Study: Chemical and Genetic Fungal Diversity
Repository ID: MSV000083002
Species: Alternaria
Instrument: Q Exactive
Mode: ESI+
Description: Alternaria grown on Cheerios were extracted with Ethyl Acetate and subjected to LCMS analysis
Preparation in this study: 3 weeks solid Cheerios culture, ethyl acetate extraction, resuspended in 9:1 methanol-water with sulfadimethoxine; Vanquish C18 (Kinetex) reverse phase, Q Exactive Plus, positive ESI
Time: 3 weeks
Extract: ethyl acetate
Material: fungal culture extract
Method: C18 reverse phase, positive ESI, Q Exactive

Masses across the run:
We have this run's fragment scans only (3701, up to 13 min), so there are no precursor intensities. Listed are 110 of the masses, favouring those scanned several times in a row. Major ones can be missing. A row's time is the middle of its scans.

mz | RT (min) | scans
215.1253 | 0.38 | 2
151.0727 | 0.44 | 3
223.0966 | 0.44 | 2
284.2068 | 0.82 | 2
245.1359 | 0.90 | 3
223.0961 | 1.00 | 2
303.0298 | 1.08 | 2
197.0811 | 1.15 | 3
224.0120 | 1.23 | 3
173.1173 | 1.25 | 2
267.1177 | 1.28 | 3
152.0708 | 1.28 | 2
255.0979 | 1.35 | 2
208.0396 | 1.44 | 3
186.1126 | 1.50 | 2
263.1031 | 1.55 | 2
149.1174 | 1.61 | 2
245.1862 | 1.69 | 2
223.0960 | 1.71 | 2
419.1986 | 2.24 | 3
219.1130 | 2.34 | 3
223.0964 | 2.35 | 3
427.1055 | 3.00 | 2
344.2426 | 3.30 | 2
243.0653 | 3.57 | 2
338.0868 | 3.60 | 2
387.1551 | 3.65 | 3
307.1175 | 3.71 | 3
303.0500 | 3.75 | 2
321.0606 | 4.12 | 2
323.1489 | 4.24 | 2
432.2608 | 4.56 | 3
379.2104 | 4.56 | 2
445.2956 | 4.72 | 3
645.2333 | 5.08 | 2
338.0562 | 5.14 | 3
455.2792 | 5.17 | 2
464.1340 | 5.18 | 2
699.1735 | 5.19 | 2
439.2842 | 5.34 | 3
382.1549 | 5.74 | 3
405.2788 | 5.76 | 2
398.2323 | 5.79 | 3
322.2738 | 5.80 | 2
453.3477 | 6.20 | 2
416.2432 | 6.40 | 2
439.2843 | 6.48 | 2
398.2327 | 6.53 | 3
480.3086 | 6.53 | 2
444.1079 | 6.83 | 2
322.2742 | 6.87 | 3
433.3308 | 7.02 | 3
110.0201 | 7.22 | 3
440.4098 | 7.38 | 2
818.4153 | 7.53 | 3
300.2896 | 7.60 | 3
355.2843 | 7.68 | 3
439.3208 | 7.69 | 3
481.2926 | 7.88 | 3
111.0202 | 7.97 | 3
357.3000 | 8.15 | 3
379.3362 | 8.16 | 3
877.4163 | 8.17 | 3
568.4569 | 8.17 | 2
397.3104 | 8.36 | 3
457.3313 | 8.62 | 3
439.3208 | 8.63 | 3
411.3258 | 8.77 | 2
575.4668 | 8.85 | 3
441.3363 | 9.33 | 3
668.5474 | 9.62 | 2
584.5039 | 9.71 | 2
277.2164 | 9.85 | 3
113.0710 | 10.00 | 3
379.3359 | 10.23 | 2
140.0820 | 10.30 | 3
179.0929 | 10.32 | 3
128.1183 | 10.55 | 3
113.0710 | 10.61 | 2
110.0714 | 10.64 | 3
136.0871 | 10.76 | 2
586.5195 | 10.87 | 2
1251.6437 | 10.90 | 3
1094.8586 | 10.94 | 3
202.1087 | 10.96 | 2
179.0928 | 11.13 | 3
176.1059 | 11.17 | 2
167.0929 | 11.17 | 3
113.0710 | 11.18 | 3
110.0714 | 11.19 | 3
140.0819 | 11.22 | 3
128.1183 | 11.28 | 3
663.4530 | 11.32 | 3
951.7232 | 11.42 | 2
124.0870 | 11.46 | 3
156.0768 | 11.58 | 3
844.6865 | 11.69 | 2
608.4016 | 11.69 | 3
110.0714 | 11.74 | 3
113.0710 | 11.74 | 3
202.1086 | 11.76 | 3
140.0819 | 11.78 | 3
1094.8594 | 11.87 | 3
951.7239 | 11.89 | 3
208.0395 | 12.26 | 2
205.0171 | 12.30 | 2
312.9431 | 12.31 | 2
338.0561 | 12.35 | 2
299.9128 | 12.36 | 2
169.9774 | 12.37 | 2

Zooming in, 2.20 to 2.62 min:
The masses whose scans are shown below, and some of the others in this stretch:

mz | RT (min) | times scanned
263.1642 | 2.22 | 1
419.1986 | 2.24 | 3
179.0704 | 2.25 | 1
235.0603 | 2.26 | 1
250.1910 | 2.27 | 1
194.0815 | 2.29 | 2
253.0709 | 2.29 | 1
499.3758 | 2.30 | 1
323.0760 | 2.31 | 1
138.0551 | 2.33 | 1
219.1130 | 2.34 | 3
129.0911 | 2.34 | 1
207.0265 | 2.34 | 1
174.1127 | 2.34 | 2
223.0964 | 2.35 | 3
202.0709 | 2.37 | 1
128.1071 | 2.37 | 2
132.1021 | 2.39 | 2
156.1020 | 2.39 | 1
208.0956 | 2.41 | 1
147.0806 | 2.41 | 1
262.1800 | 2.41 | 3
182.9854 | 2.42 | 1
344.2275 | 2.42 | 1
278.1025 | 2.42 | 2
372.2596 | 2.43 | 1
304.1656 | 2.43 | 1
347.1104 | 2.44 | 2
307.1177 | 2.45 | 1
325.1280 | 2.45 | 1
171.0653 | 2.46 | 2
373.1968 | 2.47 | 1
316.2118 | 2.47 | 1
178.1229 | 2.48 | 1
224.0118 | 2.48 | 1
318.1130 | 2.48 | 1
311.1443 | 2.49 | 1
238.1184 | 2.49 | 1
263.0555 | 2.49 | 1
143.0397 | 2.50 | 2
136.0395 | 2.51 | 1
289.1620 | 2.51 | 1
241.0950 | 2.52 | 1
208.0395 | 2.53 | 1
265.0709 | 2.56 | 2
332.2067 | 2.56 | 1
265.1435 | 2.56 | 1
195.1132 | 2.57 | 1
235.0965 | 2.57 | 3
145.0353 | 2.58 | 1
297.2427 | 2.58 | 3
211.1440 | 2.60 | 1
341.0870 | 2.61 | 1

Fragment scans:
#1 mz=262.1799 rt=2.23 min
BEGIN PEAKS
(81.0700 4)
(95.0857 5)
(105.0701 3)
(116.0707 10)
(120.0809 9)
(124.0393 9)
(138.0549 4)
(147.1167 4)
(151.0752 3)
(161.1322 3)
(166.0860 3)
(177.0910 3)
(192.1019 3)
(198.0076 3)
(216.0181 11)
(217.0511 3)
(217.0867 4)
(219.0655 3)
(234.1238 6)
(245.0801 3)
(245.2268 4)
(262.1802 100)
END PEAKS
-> Best ion formula, uncertain: C16H24NO2+.
Fragment ions: 81.0700 C6H9+ | 95.0857 C7H11+ | 105.0701 C8H9+ | 116.0707 C5H10NO2+ | 120.0809 C8H10N+ | 124.0393 C6H6NO2+ | 138.0549 C7H8NO2+ | 147.1167 C11H15+ | 151.0752 C9H11O2+ | 161.1322 C12H17+ | 166.0860 C9H12NO2+ (loss of C7H12) | 177.0910 C11H13O2+ (loss of C5H11N) | 192.1019 C11H14NO2+ (loss of C5H10) | 262.1802 precursor

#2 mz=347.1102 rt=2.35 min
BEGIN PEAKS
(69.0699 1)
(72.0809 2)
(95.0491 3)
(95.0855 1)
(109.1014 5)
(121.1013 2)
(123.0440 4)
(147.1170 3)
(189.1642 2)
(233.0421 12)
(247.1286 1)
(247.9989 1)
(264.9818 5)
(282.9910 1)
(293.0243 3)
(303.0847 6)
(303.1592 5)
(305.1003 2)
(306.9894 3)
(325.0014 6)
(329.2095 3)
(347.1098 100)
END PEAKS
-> Best ion formula, uncertain: C16H20NaO7+. A better scan would help confirm this.
Chance of each structure for C16H20O7 [M+Na]+: 0.10 Exserolide I, COc1cc2c(c(O)c1OC)C(=O)OC1CC(CCCO)OC21 | 0.06 12-Hydroxymonocerin, COc1cc2c(c(O)c1OC)C(=O)OC1CC(CC(C)O)OC21 | 0.03 Exserolide E, CCC(O)C1CC2OC(=O)c3c(cc(OC)c(OC)c3O)C2O1 | 0.81 not listed
Fragment ions: 69.0699 C5H9+ | 95.0491 C6H7O+ | 95.0855 C7H11+ | 109.1014 C8H13+ | 123.0440 C7H7O2+ | 147.1170 C11H15+ | 233.0421 C10H10NaO5+ | 303.0847 C14H16NaO6+ (loss of C2H4O) | 305.1003 C14H18NaO6+ (loss of C2H2O) | 347.1098 precursor

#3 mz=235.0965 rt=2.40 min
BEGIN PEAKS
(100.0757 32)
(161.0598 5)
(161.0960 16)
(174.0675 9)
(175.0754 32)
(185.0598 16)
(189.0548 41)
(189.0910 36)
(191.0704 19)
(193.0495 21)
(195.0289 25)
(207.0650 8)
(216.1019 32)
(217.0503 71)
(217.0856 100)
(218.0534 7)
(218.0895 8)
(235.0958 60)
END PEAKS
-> Ion C13H15O4+, likely [M+H]+ of C13H14O4; structure open.
Fragment ions: 161.0598 C10H9O2+ (loss of C3H6O2) | 161.0960 C11H13O+ (loss of C2H2O3) | 175.0754 C11H11O2+ (loss of C2H4O2) | 185.0598 C12H9O2+ | 189.0548 C11H9O3+ (loss of C2H6O) | 189.0910 C12H13O2+ (loss of CH2O2) | 191.0704 C11H11O3+ (loss of C2H4O) | 193.0495 C10H9O4+ (loss of C3H6) | 207.0650 C11H11O4+ (loss of C2H4) | 217.0856 C13H13O3+ (loss of H2O) | 235.0958 precursor

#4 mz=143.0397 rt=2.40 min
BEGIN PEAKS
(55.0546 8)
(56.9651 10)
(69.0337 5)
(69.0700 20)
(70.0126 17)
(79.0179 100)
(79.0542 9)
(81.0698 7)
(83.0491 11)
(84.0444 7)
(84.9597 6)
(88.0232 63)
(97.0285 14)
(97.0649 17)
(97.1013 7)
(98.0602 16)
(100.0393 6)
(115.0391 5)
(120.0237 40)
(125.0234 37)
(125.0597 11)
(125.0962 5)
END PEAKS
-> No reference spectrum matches. Formula: undetermined. Low-mass fragments fit 98.0602 C5H8NO+, 97.0649 C6H9O+, 84.0444 C4H6NO+, 83.0491 C5H7O+, 81.0698 C6H9+, 79.0542 C6H7+, 69.0700 C5H9+, 69.0337 C4H5O+.

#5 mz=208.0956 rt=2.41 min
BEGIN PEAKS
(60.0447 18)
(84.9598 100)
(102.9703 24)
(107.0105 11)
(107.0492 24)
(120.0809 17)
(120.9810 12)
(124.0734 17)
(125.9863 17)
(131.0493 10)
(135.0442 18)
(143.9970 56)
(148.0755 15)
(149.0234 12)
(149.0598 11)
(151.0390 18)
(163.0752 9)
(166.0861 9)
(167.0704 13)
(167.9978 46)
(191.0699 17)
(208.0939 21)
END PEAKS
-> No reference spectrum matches. Formula: undetermined. Neutral losses: NH3 to 191.0699, C2H4O2 to 148.0755. Low-mass fragments fit 167.0704 C9H11O3+, 120.0809 C8H10N+, 107.0492 C7H7O+, 60.0447 C2H6NO+. Possible markers: 120.0809 (phenylalanine immonium).

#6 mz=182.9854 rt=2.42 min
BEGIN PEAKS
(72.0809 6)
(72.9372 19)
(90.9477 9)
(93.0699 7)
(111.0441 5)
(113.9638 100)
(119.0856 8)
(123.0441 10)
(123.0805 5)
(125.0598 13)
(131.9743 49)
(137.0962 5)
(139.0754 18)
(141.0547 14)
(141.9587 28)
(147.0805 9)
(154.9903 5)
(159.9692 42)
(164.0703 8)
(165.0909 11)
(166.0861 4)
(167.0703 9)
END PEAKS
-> Probably not a sample metabolite as such: iron adduct ion, FeC5H7N2O2+. A better scan would help confirm this.

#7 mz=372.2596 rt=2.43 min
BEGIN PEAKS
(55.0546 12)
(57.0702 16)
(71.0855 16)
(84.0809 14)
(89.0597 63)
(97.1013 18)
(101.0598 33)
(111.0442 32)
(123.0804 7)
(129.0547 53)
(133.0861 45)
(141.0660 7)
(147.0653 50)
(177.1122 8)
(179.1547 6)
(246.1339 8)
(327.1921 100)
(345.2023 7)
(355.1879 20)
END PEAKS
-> Ion C16H38NO8+, likely [M+NH4]+ of C16H34O8; structure open. Likely class: Organooxygen compounds. A better scan would help confirm this.
Chance of each structure for C16H34O8 [M+NH4]+: 0.16 CCOCCOCCOCCOCCOCCOCCOCCO | 0.84 not listed
Fragment ions: 55.0546 C4H7+ | 57.0702 C4H9+ | 71.0855 C5H11+ | 89.0597 C4H9O2+ | 97.1013 C7H13+ | 101.0598 C5H9O2+ | 111.0442 C6H7O2+ | 123.0804 C8H11O+ | 129.0547 C6H9O3+ | 133.0861 C6H13O3+ | 147.0653 C6H11O4+ | 177.1122 C8H17O4+

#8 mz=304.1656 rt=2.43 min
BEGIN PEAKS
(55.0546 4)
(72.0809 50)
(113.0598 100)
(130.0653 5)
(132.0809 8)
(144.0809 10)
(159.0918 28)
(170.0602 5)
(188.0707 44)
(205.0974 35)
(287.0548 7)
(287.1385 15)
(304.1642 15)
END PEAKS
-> Likely Val-trp, CC(C)C(N)C(=O)NC(Cc1c[nH]c2ccccc12)C(=O)O or a close isomer (C16H21N3O3, [M+H]+). Likely class: Carboxylic acids and derivatives.
Fragment ions: 55.0546 C4H7+ | 72.0809 C4H10N+ | 113.0598 C6H9O2+ | 130.0653 C9H8N+ | 132.0809 C9H10N+ | 144.0809 C10H10N+ | 159.0918 C10H11N2+ | 170.0602 C11H8NO+ | 188.0707 C11H10NO2+ | 205.0974 C11H13N2O2+ (loss of C5H9NO) | 287.1385 C16H19N2O3+ (loss of NH3) | 304.1642 precursor

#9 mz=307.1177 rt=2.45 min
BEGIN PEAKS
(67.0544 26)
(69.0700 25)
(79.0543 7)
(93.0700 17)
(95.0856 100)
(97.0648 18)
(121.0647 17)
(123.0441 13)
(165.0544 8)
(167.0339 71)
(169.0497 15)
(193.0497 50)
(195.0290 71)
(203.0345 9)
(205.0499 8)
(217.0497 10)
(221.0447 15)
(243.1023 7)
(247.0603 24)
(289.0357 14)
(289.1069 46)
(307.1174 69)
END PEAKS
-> Composition C16H19O6+; not identified further.
Fragment ions: 67.0544 C5H7+ | 69.0700 C5H9+ | 79.0543 C6H7+ | 93.0700 C7H9+ | 95.0856 C7H11+ | 97.0648 C6H9O+ | 121.0647 C8H9O+ | 123.0441 C7H7O2+ | 165.0544 C9H9O3+ | 167.0339 C8H7O4+ | 169.0497 C8H9O4+ | 193.0497 C10H9O4+ | 195.0290 C9H7O5+ | 203.0345 C11H7O4+ | 205.0499 C11H9O4+ | 217.0497 C12H9O4+ (loss of C4H10O2) | 221.0447 C11H9O5+ (loss of C5H10O) | 243.1023 C15H15O3+ (loss of CH2O2 + H2O) | 247.0603 C13H11O5+ (loss of C3H8O) | 289.1069 C16H17O5+ (loss of H2O) | 307.1174 precursor

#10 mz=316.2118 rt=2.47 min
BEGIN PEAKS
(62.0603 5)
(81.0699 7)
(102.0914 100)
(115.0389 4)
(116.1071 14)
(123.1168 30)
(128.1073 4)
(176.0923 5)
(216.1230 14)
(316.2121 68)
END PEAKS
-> Tentatively COC(=O)CCC(=O)OCCN1C(C)(C)CC(O)CC1(C)C or a related isomer (C16H29NO5, [M+H]+). Likely class: Fatty Acyls.
Chance of each structure for C16H29NO5 [M+H]+: 0.21 COC(=O)CCC(=O)OCCN1C(C)(C)CC(O)CC1(C)C | 0.06 C=C(CC(=O)OC)OOCCN1C(C)(C)CC(O)CC1(C)C | 0.05 COC(=O)CCC(=O)OCCN1C(C)(C)CCC(O)C1(C)C | 0.03 COC(=O)CCC(=O)OC1CC(C)(C)N(CCO)C(C)(C)C1 (in silico) | 0.65 not listed
Fragment ions: 62.0603 C2H8NO+ | 81.0699 C6H9+ | 102.0914 C5H12NO+ | 115.0389 C5H7O3+ | 116.1071 C6H14NO+ | 123.1168 C9H15+ | 128.1073 C7H14NO+ | 176.0923 C7H14NO4+ | 216.1230 C10H18NO4+ | 316.2121 precursor

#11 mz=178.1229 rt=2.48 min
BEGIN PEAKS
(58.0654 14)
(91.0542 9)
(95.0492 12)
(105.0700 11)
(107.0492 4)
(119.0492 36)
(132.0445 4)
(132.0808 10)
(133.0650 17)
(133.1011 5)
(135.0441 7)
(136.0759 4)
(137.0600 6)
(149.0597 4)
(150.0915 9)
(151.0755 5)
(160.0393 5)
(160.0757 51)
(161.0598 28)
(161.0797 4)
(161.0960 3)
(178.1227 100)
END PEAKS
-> Composition C11H16NO+; not identified further.
Chance of each structure for C11H16NO [M]+: 0.25 (2-formylphenyl)methyl-trimethylazanium, C[N+](C)(C)Cc1ccccc1C=O | 0.04 trimethyl(phenacyl)azanium, C[N+](C)(C)CC(=O)c1ccccc1 | 0.03 (3-formylphenyl)methyl-trimethylazanium, C[N+](C)(C)Cc1cccc(C=O)c1 | 0.68 not listed
Fragment ions: 58.0654 C3H8N+ | 91.0542 C7H7+ (loss of C4H9NO) | 95.0492 C6H7O+ (loss of C5H9N) | 105.0700 C8H9+ (loss of C3H7NO) | 107.0492 C7H7O+ (loss of C4H9N) | 119.0492 C8H7O+ (loss of C3H9N) | 132.0808 C9H10N+ (loss of C2H6O) | 133.0650 C9H9O+ (loss of C2H7N) | 133.1011 C10H13+ (loss of CH3NO) | 136.0759 C8H10NO+ (loss of C3H6) | 150.0915 C9H12NO+ (loss of C2H4) | 161.0960 C11H13O+ (loss of NH3) | 178.1227 precursor

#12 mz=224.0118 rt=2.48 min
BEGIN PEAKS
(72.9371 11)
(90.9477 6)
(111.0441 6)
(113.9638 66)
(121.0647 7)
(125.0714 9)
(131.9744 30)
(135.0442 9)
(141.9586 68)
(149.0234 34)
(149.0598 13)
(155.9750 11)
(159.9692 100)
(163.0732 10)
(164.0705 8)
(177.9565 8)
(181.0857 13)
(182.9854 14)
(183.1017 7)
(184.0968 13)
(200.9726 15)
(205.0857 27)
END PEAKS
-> Probably not a sample metabolite as such: iron adduct ion, FeC7H10N3O2+.

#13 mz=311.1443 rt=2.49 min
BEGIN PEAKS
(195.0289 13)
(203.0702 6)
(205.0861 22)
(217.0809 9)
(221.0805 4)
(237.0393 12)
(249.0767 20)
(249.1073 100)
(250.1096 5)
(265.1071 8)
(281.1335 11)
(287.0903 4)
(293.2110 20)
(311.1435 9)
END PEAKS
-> Ion C10H20N6NaO4+, likely [M+Na]+ of C10H20N6O4; structure open. Likely class: Organooxygen compounds. This ion alone may not settle the call.
Fragment ions: 249.1073 C8H14N6NaO2+ (loss of C2H6O2) | 281.1335 C9H18N6NaO3+ (loss of CH2O) | 311.1435 precursor

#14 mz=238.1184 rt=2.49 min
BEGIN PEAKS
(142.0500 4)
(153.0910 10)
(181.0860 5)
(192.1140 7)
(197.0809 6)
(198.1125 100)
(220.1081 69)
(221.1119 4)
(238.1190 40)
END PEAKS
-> Best ion formula, uncertain: C11H16N3O3+. A better scan would help confirm this.
Fragment ions: 142.0500 C6H8NO3+ (loss of C5H8N2) | 153.0910 C9H13O2+ (loss of C2H3N3O) | 181.0860 C10H13O3+ (loss of CH3N3) | 192.1140 C10H14N3O+ (loss of CH2O2) | 198.1125 C10H16NO3+ (loss of CN2) | 220.1081 C11H14N3O2+ (loss of H2O) | 238.1190 precursor

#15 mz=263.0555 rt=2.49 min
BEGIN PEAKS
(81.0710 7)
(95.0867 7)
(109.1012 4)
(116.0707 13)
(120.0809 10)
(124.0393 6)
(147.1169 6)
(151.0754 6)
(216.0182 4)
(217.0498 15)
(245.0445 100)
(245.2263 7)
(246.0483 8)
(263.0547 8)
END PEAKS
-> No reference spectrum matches. Formula: undetermined. Neutral losses: H2O to 245.0445, CH2O2 to 217.0498. Low-mass fragments fit 124.0393 C6H6NO2+, 116.0707 C5H10NO2+.

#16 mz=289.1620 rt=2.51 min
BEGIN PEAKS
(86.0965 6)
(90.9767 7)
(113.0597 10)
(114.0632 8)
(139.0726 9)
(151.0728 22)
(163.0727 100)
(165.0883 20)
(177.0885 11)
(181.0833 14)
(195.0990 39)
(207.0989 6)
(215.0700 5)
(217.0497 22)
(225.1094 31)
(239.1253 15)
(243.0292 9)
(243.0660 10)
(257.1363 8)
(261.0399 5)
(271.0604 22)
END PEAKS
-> Appears at about the same time as scan 13, and the two masses fit one molecule, C10H20N6O4, as [M+Na]+ there and [M+H]+ here. That would make the ion C10H21N6O4+.

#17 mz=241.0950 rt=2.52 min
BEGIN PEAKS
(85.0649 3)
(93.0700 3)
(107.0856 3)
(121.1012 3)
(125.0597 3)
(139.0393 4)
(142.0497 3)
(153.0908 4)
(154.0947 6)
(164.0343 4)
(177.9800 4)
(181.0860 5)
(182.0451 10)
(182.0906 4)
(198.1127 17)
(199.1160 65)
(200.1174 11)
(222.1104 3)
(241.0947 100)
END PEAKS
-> Composition C12H14N2NaO2+; not identified further. This ion alone may not settle the call.

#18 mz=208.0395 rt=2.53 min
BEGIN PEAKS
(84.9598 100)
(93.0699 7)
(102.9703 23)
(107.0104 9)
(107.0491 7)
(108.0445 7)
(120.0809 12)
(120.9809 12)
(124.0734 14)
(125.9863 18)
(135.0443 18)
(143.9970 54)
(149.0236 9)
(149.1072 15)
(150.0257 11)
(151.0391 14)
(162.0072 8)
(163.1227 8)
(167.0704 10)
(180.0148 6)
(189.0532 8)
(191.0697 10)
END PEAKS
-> Probably not a sample metabolite as such: calcium adduct ion, CaC7H10N3O2+. A better scan would help confirm this.

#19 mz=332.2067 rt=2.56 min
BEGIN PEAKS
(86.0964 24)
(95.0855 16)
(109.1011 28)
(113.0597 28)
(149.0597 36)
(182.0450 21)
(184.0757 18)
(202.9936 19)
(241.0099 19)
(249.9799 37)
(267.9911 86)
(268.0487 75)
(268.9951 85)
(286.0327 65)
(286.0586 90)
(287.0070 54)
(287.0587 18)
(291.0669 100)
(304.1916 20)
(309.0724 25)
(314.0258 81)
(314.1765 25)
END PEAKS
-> Best ion formula, uncertain: C16H30NO6+. A better scan would help confirm this. Some main peaks are unassigned, so the spectrum may be mixed.

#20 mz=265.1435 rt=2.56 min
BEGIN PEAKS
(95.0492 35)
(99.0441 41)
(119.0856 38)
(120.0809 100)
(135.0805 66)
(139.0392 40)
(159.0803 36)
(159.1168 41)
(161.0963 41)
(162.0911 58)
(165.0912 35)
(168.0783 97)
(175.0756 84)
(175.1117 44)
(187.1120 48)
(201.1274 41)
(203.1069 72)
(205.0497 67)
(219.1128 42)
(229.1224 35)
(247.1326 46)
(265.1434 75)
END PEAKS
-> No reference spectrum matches. Formula: undetermined. Neutral losses: H2O to 247.1326, 2 H2O to 229.1224, CH2O2 + H2O to 201.1274, C6H10O4 to 119.0856. Low-mass fragments fit 165.0912 C10H13O2+, 159.1168 C12H15+, 139.0392 C7H7O3+, 135.0805 C9H11O+, 120.0809 C8H10N+, 119.0856 C9H11+, 99.0441 C5H7O2+, 95.0492 C6H7O+. Possible markers: 120.0809 (phenylalanine immonium).

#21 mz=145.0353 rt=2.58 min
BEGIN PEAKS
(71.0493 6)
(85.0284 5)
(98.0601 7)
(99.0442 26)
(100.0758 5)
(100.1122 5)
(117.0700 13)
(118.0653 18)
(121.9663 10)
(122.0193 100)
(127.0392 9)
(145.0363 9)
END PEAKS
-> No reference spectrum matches. Formula: undetermined. Low-mass fragments fit 99.0442 C5H7O2+, 85.0284 C4H5O2+, 71.0493 C4H7O+.

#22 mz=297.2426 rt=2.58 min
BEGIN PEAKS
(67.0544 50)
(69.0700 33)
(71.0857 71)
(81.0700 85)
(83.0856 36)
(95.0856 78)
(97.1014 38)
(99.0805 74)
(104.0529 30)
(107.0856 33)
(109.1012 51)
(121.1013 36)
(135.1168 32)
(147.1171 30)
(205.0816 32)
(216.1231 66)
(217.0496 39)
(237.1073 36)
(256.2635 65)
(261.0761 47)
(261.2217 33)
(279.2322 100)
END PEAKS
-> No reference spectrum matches. Formula: undetermined. Neutral losses: H2O to 279.2322, 2 H2O to 261.2217. Low-mass fragments fit 135.1168 C10H15+, 109.1012 C8H13+, 107.0856 C8H11+, 99.0805 C6H11O+, 97.1014 C7H13+, 95.0856 C7H11+, 83.0856 C6H11+, 81.0700 C6H9+, 71.0857 C5H11+, 69.0700 C5H9+, 67.0544 C5H7+.

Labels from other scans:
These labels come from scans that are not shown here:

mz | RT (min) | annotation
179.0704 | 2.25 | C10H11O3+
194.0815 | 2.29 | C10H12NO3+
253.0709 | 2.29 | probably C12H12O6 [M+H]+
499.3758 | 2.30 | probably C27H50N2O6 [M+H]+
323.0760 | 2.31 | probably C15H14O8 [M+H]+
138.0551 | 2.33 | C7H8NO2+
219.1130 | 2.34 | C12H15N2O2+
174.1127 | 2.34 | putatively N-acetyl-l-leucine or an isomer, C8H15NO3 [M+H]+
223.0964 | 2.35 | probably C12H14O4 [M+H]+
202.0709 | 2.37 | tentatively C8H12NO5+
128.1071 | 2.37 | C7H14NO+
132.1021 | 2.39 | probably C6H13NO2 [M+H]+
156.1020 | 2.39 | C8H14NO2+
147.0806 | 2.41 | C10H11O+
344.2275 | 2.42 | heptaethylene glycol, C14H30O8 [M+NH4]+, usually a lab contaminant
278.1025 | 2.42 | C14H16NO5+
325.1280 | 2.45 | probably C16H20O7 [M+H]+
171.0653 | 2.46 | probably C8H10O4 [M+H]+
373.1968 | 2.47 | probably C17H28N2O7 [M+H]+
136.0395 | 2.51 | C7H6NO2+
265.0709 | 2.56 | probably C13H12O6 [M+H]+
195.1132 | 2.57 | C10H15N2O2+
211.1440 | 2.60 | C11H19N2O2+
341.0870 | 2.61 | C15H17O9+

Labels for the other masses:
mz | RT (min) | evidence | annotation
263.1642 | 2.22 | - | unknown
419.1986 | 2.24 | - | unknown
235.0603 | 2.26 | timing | probably [M+H-H2O]+ of the molecule that gives 253.0709 (C12H12O6)
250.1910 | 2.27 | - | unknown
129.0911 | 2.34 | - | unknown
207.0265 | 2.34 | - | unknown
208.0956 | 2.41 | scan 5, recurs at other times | unknown (perhaps background, or a peak's tail)
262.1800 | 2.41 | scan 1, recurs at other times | tentatively C16H24NO2+ (perhaps background, or a peak's tail)
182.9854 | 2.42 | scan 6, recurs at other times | probably an iron adduct ion (perhaps background, or a peak's tail)
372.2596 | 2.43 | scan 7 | probably C16H34O8 [M+NH4]+
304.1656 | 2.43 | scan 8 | likely Val-trp or an isomer, C16H21N3O3 [M+H]+
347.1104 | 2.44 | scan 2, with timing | probably [M+Na]+ of the molecule that gives 325.1280 (C16H20O7)
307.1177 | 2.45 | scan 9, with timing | probably [M+H-H2O]+ of the molecule that gives 325.1280 (C16H20O7)
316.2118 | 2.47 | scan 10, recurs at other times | tentatively COC(=O)CCC(=O)OCCN1C(C)(C)CC(O)CC1(C)C or an isomer, C16H29NO5 [M+H]+, usually a lab contaminant (perhaps background, or a peak's tail)
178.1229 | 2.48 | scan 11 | C11H16NO+
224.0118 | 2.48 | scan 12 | probably an iron adduct ion
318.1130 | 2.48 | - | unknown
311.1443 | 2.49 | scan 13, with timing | probably [M+Na]+ of the molecule that gives 289.1620 (C10H20N6O4)
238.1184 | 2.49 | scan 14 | tentatively C11H16N3O3+
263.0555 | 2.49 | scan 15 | unknown
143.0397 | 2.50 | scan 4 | unknown
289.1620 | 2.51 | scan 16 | probably C10H20N6O4 [M+H]+
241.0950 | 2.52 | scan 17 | probably C12H14N2NaO2+
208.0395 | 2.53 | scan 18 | probably a calcium adduct ion
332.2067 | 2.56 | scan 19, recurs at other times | tentatively C16H30NO6+ (the spectrum may be mixed) (perhaps background, or a peak's tail)
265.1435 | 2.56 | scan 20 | unknown
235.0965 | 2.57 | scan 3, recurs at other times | probably C13H14O4 [M+H]+ (perhaps background, or a peak's tail)
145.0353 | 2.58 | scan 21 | unknown
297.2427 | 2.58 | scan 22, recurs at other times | unknown (perhaps background, or a peak's tail)

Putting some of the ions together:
- At 2.29 min, 2 masses probably come from one molecule, C12H12O6: 253.0709 [M+H]+ and 235.0603 [M+H-H2O]+.
- At 2.45 min, 3 masses probably come from one molecule, C16H20O7: 325.1280 [M+H]+, 347.1104 [M+Na]+ and 307.1177 [M+H-H2O]+.
- At 2.51 min, 2 masses probably come from one molecule, C10H20N6O4: 289.1620 [M+H]+ and 311.1443 [M+Na]+.